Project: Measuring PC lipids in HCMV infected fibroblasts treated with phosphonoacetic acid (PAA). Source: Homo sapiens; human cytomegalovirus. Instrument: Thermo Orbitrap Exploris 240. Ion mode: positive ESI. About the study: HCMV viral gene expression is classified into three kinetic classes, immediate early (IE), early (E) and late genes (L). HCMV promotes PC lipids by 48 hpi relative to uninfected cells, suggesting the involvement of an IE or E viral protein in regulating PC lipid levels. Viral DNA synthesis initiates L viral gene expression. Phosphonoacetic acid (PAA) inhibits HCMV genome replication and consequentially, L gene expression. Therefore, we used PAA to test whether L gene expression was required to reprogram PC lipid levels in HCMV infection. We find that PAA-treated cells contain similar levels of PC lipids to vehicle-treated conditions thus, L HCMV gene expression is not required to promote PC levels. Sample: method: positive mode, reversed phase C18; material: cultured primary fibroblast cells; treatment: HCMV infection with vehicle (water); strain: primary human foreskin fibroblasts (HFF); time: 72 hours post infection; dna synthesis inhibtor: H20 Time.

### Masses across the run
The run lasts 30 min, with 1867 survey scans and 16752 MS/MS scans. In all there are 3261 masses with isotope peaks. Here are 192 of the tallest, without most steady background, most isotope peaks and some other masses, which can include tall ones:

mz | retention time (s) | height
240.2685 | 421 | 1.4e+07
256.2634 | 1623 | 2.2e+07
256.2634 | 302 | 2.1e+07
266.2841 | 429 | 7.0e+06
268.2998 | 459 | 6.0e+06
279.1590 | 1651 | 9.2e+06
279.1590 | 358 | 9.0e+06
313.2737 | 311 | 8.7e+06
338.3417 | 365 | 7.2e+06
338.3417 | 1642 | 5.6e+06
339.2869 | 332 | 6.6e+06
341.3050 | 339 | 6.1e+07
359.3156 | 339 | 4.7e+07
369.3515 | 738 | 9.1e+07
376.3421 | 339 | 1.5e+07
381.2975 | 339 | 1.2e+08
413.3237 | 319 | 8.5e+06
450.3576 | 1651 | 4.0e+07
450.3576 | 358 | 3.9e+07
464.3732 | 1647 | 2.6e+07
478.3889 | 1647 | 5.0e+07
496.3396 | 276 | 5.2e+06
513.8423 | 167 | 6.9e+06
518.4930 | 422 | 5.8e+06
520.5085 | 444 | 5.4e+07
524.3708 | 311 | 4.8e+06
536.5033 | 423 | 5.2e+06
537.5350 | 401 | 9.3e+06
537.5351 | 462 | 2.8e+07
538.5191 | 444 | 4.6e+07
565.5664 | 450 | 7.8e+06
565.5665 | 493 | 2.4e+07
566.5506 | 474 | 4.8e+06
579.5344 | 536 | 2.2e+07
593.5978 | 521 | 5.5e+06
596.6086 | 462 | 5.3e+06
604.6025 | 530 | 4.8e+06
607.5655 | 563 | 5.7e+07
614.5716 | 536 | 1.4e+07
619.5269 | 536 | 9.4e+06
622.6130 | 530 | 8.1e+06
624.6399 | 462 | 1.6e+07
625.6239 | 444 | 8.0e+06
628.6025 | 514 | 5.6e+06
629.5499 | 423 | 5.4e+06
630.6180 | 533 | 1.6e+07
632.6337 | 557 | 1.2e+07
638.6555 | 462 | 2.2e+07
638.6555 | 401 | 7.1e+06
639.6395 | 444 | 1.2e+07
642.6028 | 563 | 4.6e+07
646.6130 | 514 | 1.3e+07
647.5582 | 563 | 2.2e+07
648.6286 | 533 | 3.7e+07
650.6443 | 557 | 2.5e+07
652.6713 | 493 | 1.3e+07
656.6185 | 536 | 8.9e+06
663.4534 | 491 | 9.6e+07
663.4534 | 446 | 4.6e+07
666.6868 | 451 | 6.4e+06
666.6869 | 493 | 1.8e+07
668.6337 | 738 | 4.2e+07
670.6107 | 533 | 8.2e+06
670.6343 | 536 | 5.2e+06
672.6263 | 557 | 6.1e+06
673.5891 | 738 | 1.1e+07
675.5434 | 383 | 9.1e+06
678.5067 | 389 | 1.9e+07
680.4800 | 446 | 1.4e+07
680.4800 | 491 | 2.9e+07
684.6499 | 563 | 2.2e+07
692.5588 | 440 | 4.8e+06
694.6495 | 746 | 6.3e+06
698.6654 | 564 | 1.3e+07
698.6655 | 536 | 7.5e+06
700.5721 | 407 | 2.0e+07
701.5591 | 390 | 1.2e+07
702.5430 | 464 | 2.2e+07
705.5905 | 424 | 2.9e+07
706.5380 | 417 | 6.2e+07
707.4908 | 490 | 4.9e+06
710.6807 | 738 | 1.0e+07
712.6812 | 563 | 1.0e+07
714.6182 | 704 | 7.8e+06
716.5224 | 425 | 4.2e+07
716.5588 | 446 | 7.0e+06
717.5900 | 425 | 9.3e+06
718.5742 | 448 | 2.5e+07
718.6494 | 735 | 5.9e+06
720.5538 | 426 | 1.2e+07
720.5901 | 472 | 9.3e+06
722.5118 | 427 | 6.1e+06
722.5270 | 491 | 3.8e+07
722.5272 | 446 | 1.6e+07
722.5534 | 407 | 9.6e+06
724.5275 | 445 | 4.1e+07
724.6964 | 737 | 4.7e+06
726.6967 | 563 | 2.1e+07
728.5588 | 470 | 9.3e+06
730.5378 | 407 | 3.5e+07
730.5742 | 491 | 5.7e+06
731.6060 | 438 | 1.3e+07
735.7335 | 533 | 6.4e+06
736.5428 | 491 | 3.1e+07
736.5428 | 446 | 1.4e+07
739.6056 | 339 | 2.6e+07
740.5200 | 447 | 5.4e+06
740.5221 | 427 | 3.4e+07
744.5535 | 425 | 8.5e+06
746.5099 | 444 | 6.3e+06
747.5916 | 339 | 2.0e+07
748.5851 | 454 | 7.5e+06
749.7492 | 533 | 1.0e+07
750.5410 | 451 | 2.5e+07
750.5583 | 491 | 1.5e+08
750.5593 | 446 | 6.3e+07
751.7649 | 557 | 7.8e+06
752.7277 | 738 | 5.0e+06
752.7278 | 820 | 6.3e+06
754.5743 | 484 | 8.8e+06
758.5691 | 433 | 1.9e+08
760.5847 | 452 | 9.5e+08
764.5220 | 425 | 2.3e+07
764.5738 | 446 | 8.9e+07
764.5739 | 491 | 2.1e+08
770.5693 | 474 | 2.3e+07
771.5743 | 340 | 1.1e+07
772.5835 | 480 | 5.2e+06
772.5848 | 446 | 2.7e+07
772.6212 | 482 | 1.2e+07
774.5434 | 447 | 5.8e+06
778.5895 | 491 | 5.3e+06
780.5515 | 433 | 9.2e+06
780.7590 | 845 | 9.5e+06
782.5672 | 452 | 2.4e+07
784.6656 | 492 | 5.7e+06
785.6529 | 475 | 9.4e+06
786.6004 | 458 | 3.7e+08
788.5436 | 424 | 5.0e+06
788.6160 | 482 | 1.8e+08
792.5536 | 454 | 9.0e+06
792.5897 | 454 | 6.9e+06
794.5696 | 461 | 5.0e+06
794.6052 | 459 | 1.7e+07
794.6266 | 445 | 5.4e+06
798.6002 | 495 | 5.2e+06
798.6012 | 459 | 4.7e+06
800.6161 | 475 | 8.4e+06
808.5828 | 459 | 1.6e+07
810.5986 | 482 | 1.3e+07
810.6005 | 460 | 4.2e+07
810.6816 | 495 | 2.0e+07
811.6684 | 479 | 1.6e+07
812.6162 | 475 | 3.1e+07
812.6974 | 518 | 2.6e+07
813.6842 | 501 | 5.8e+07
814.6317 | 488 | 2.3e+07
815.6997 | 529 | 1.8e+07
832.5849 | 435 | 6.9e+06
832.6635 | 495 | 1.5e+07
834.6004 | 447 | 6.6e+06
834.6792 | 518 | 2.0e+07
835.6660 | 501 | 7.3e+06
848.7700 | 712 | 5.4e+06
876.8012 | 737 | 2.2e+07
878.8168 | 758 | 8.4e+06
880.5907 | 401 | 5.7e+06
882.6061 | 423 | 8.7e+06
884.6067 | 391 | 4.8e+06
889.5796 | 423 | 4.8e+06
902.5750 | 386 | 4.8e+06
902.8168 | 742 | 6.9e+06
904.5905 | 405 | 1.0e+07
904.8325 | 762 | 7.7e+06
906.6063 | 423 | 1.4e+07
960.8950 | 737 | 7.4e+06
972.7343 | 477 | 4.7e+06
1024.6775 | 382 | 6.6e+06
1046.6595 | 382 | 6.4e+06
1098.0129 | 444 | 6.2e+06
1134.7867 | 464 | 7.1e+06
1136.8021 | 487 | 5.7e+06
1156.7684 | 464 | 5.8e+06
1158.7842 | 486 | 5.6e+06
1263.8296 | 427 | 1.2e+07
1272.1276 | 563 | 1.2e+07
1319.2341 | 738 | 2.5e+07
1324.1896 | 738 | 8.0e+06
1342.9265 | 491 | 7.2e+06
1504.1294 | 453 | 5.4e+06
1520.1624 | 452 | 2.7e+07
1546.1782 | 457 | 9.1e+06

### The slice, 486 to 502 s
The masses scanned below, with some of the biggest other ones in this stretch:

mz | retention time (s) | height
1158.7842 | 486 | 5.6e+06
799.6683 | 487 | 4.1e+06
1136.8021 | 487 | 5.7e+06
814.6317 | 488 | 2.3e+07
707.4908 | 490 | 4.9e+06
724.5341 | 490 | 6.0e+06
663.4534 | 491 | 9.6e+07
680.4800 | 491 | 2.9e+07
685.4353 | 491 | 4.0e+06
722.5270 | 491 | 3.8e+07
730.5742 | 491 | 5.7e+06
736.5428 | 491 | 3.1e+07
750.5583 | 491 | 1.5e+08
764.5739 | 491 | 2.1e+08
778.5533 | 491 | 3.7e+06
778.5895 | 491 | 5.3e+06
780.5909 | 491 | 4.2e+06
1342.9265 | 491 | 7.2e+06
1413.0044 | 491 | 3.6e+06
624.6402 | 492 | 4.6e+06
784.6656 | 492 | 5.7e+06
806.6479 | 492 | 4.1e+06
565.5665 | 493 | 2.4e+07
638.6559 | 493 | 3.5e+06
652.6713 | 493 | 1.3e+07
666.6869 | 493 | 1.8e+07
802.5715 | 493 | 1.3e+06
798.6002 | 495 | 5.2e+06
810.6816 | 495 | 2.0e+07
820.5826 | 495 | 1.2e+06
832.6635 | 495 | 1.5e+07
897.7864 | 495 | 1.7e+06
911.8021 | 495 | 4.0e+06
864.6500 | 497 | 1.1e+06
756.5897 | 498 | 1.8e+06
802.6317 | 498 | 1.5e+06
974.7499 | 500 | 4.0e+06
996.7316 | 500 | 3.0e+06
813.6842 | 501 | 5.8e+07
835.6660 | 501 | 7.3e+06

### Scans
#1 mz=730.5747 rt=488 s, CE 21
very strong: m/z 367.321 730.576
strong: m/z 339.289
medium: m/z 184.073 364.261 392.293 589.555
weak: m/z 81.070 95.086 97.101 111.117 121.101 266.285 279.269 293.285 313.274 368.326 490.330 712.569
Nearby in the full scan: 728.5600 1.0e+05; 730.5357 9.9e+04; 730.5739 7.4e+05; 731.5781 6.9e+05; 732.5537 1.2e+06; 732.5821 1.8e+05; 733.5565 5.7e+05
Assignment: Composition C41H81NO7P+; not identified further.

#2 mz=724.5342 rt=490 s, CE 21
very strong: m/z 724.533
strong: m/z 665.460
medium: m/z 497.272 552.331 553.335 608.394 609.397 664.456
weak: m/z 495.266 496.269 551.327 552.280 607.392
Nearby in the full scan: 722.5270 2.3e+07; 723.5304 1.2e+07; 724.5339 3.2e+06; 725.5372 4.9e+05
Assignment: Neutral losses: C3H9N to 665.460. Formula candidates: C39H75NNaO9+ 0.15. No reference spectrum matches.

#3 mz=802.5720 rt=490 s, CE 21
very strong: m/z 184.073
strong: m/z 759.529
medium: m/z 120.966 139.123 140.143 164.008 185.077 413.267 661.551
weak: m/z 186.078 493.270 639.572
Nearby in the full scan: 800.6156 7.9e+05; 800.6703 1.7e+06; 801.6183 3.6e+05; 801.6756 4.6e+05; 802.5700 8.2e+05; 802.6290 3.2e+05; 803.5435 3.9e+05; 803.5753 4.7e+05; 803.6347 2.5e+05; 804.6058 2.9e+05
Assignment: Ion formula probably C45H82NNaO7P+. This ion alone may not settle the call.

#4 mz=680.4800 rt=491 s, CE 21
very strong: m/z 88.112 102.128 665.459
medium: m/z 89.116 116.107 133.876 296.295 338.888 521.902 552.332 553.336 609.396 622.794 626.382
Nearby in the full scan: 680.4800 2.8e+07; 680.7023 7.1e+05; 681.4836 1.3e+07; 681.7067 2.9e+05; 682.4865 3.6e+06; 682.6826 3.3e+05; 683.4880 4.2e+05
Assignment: Composition C42H67NO4P+; not identified further. This ion alone may not settle the call.

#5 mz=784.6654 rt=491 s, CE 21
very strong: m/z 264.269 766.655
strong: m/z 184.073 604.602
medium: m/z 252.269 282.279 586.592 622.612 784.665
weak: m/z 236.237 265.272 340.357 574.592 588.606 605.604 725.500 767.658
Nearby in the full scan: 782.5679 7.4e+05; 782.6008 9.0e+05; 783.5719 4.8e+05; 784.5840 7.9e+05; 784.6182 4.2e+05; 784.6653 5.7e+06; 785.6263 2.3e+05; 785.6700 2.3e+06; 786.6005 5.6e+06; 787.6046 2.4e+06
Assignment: HexCer 18:1;O2/22:0, C46H89NO8, [M+H]+; hexosylceramide by its class-specific fragments.

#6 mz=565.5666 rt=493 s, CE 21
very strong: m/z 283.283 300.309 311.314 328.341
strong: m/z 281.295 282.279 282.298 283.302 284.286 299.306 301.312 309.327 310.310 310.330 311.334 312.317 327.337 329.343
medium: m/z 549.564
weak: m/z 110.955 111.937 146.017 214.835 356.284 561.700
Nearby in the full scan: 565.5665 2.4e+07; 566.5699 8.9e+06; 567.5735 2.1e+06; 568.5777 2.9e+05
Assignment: Composition C36H73N2O2+; not identified further. Some main peaks are unassigned, so the spectrum may be mixed.

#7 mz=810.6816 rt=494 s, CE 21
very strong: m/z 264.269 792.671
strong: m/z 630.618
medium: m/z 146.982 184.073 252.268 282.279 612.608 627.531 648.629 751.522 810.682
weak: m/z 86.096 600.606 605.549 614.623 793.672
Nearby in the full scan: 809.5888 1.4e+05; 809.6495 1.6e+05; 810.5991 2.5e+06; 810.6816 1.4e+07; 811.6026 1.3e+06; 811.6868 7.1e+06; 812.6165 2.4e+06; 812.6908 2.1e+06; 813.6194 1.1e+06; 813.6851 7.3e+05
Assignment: Fragments are those of a hexosylceramide. Mass fits HexCer 18:1;O2/24:1, C48H91NO8, as [M+H]+.

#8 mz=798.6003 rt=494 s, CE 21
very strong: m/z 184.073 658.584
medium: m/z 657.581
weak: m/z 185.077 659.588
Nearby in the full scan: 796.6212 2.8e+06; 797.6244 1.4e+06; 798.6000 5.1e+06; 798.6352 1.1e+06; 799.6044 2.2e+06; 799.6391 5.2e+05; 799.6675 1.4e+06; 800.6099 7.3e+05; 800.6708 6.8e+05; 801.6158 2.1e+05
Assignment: Composition C45H85NO8P+; not identified further.

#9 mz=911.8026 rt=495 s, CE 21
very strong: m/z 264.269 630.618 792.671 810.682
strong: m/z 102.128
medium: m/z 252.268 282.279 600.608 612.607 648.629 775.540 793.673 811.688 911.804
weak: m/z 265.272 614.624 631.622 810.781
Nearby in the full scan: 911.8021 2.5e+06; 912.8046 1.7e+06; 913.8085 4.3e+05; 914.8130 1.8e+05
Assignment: Likely formula C54H103NO8 ([M+NH4]+, ion C54H107N2O8+).

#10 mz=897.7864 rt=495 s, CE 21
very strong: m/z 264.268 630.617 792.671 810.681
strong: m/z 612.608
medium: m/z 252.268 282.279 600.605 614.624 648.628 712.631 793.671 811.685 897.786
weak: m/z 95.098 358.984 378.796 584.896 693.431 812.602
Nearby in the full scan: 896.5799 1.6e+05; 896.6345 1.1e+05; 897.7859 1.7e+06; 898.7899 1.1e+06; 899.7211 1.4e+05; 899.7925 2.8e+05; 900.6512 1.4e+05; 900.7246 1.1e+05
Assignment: Ion formula probably C53H105N2O8+.

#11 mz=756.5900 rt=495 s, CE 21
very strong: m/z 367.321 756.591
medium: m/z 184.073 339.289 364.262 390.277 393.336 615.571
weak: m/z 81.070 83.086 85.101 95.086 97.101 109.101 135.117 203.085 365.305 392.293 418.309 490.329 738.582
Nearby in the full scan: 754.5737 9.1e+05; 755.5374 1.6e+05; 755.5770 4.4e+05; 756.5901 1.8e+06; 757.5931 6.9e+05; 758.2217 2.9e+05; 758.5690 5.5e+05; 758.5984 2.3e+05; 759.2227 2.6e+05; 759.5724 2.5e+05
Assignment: Composition C43H83NO7P+; not identified further.

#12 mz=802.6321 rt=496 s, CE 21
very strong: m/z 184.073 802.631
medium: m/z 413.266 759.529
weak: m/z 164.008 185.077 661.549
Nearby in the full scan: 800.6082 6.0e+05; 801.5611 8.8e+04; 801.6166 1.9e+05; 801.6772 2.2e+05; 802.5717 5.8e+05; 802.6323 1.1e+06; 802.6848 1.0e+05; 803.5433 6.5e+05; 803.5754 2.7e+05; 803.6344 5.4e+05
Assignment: phosphatidylcholine; PC 37:1; C45H88NO8P; [M+H]+.

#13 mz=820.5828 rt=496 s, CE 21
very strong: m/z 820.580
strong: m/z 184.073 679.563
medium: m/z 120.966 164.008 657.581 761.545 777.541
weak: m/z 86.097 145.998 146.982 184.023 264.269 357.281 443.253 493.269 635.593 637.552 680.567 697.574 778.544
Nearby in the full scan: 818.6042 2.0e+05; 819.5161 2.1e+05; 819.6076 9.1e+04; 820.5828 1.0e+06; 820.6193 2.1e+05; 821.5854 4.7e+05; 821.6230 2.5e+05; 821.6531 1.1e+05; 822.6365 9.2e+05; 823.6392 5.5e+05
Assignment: Composition C45H84NNaO8P+; not identified further.

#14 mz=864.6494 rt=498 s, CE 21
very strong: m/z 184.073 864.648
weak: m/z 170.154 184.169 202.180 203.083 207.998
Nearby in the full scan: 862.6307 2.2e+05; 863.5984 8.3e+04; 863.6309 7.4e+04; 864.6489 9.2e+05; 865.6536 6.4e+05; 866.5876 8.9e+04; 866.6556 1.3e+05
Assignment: phosphatidylcholine; PC 42:5; C50H90NO8P; [M+H]+.

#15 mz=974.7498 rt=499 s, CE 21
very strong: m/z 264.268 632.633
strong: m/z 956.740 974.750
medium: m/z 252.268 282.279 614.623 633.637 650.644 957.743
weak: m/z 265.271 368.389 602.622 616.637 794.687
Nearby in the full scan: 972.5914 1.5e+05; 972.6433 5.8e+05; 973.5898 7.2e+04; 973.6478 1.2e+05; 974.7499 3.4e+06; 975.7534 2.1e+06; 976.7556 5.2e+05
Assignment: Hex2Cer 18:1;O2/24:0, C54H103NO13, [M+H]+ (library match).

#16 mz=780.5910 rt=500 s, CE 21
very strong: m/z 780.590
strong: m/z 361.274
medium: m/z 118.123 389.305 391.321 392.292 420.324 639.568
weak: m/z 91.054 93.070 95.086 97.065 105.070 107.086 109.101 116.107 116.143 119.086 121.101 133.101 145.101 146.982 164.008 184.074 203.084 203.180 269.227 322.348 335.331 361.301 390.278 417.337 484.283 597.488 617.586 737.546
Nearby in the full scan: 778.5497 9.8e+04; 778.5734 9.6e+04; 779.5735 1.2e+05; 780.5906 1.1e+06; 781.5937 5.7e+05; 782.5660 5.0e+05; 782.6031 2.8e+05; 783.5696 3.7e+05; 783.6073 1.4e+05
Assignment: Composition C45H83NO7P+; not identified further. Class: Glycerophospholipids.

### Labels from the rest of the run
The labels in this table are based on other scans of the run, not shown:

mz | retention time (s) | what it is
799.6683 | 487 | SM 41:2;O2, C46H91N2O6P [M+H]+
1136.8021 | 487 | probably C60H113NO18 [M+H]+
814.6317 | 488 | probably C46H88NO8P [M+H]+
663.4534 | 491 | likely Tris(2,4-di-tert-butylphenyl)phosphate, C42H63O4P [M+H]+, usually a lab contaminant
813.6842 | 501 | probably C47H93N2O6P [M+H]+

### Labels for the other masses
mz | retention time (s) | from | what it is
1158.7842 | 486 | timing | probably [M+Na]+ of the molecule that gives 1136.8021 (C60H113NO18)
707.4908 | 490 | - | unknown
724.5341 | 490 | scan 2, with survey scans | probably an isotope peak of 722.5270
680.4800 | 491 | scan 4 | probably C42H67NO4P+
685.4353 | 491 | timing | probably [M+Na]+ of the molecule that gives 663.4534 (likely Tris(2,4-di-tert-butylphenyl)phosphate), usually a lab contaminant
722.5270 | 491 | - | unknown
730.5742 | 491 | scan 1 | C41H81NO7P+
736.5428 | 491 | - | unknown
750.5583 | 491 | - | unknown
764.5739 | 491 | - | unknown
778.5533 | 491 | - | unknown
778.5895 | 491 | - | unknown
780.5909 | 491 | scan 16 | C45H83NO7P+
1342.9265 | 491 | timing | probably [2M+NH4]+ of the molecule that gives 663.4534 (likely Tris(2,4-di-tert-butylphenyl)phosphate), usually a lab contaminant
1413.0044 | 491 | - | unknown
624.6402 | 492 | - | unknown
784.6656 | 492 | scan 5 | HexCer 18:1;O2/22:0, C46H89NO8 [M+H]+
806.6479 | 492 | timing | probably [M+Na]+ of the molecule that gives 784.6656 (HexCer 18:1;O2/22:0)
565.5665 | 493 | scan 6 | probably C36H73N2O2+ (the spectrum may be mixed)
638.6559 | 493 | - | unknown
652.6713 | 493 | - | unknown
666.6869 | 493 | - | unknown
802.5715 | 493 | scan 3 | tentatively C45H82NNaO7P+
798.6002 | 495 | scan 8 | C45H85NO8P+
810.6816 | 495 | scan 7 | HexCer 18:1;O2/24:1, C48H91NO8 [M+H]+
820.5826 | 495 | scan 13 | C45H84NNaO8P+
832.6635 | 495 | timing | probably [M+Na]+ of the molecule that gives 810.6816 (HexCer 18:1;O2/24:1)
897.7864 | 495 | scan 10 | tentatively C53H105N2O8+
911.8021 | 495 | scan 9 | probably C54H103NO8 [M+NH4]+
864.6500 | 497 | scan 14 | PC 42:5, C50H90NO8P [M+H]+
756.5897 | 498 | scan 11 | C43H83NO7P+
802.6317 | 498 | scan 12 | PC 37:1, C45H88NO8P [M+H]+
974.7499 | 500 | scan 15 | putatively Hex2Cer 18:1;O2/24:0, C54H103NO13 [M+H]+
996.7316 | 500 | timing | probably [M+Na]+ of the molecule that gives 974.7499 (putatively Hex2Cer 18:1;O2/24:0)
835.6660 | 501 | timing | probably [M+Na]+ of the molecule that gives 813.6842 (C47H93N2O6P)

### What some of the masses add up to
- At 487 s, 2 masses probably come from one molecule, C60H113NO18: 1136.8021 [M+H]+ and 1158.7842 [M+Na]+.
- At 491 s, 3 masses probably come from one molecule, likely Tris(2,4-di-tert-butylphenyl)phosphate (C42H63O4P), usually a lab contaminant: 663.4534 [M+H]+, 685.4353 [M+Na]+ and 1342.9265 [2M+NH4]+.
- At 492 s, 2 masses probably come from one molecule, HexCer 18:1;O2/22:0 (C46H89NO8): 784.6656 [M+H]+ and 806.6479 [M+Na]+.
- At 495 s, 2 masses probably come from one molecule, HexCer 18:1;O2/24:1 (C48H91NO8): 810.6816 [M+H]+ and 832.6635 [M+Na]+.
- At 500 s, 2 masses probably come from one molecule, putatively Hex2Cer 18:1;O2/24:0 (C54H103NO13): 974.7499 [M+H]+ and 996.7316 [M+Na]+.
- At 501 s, 2 masses probably come from one molecule, C47H93N2O6P: 813.6842 [M+H]+ and 835.6660 [M+Na]+.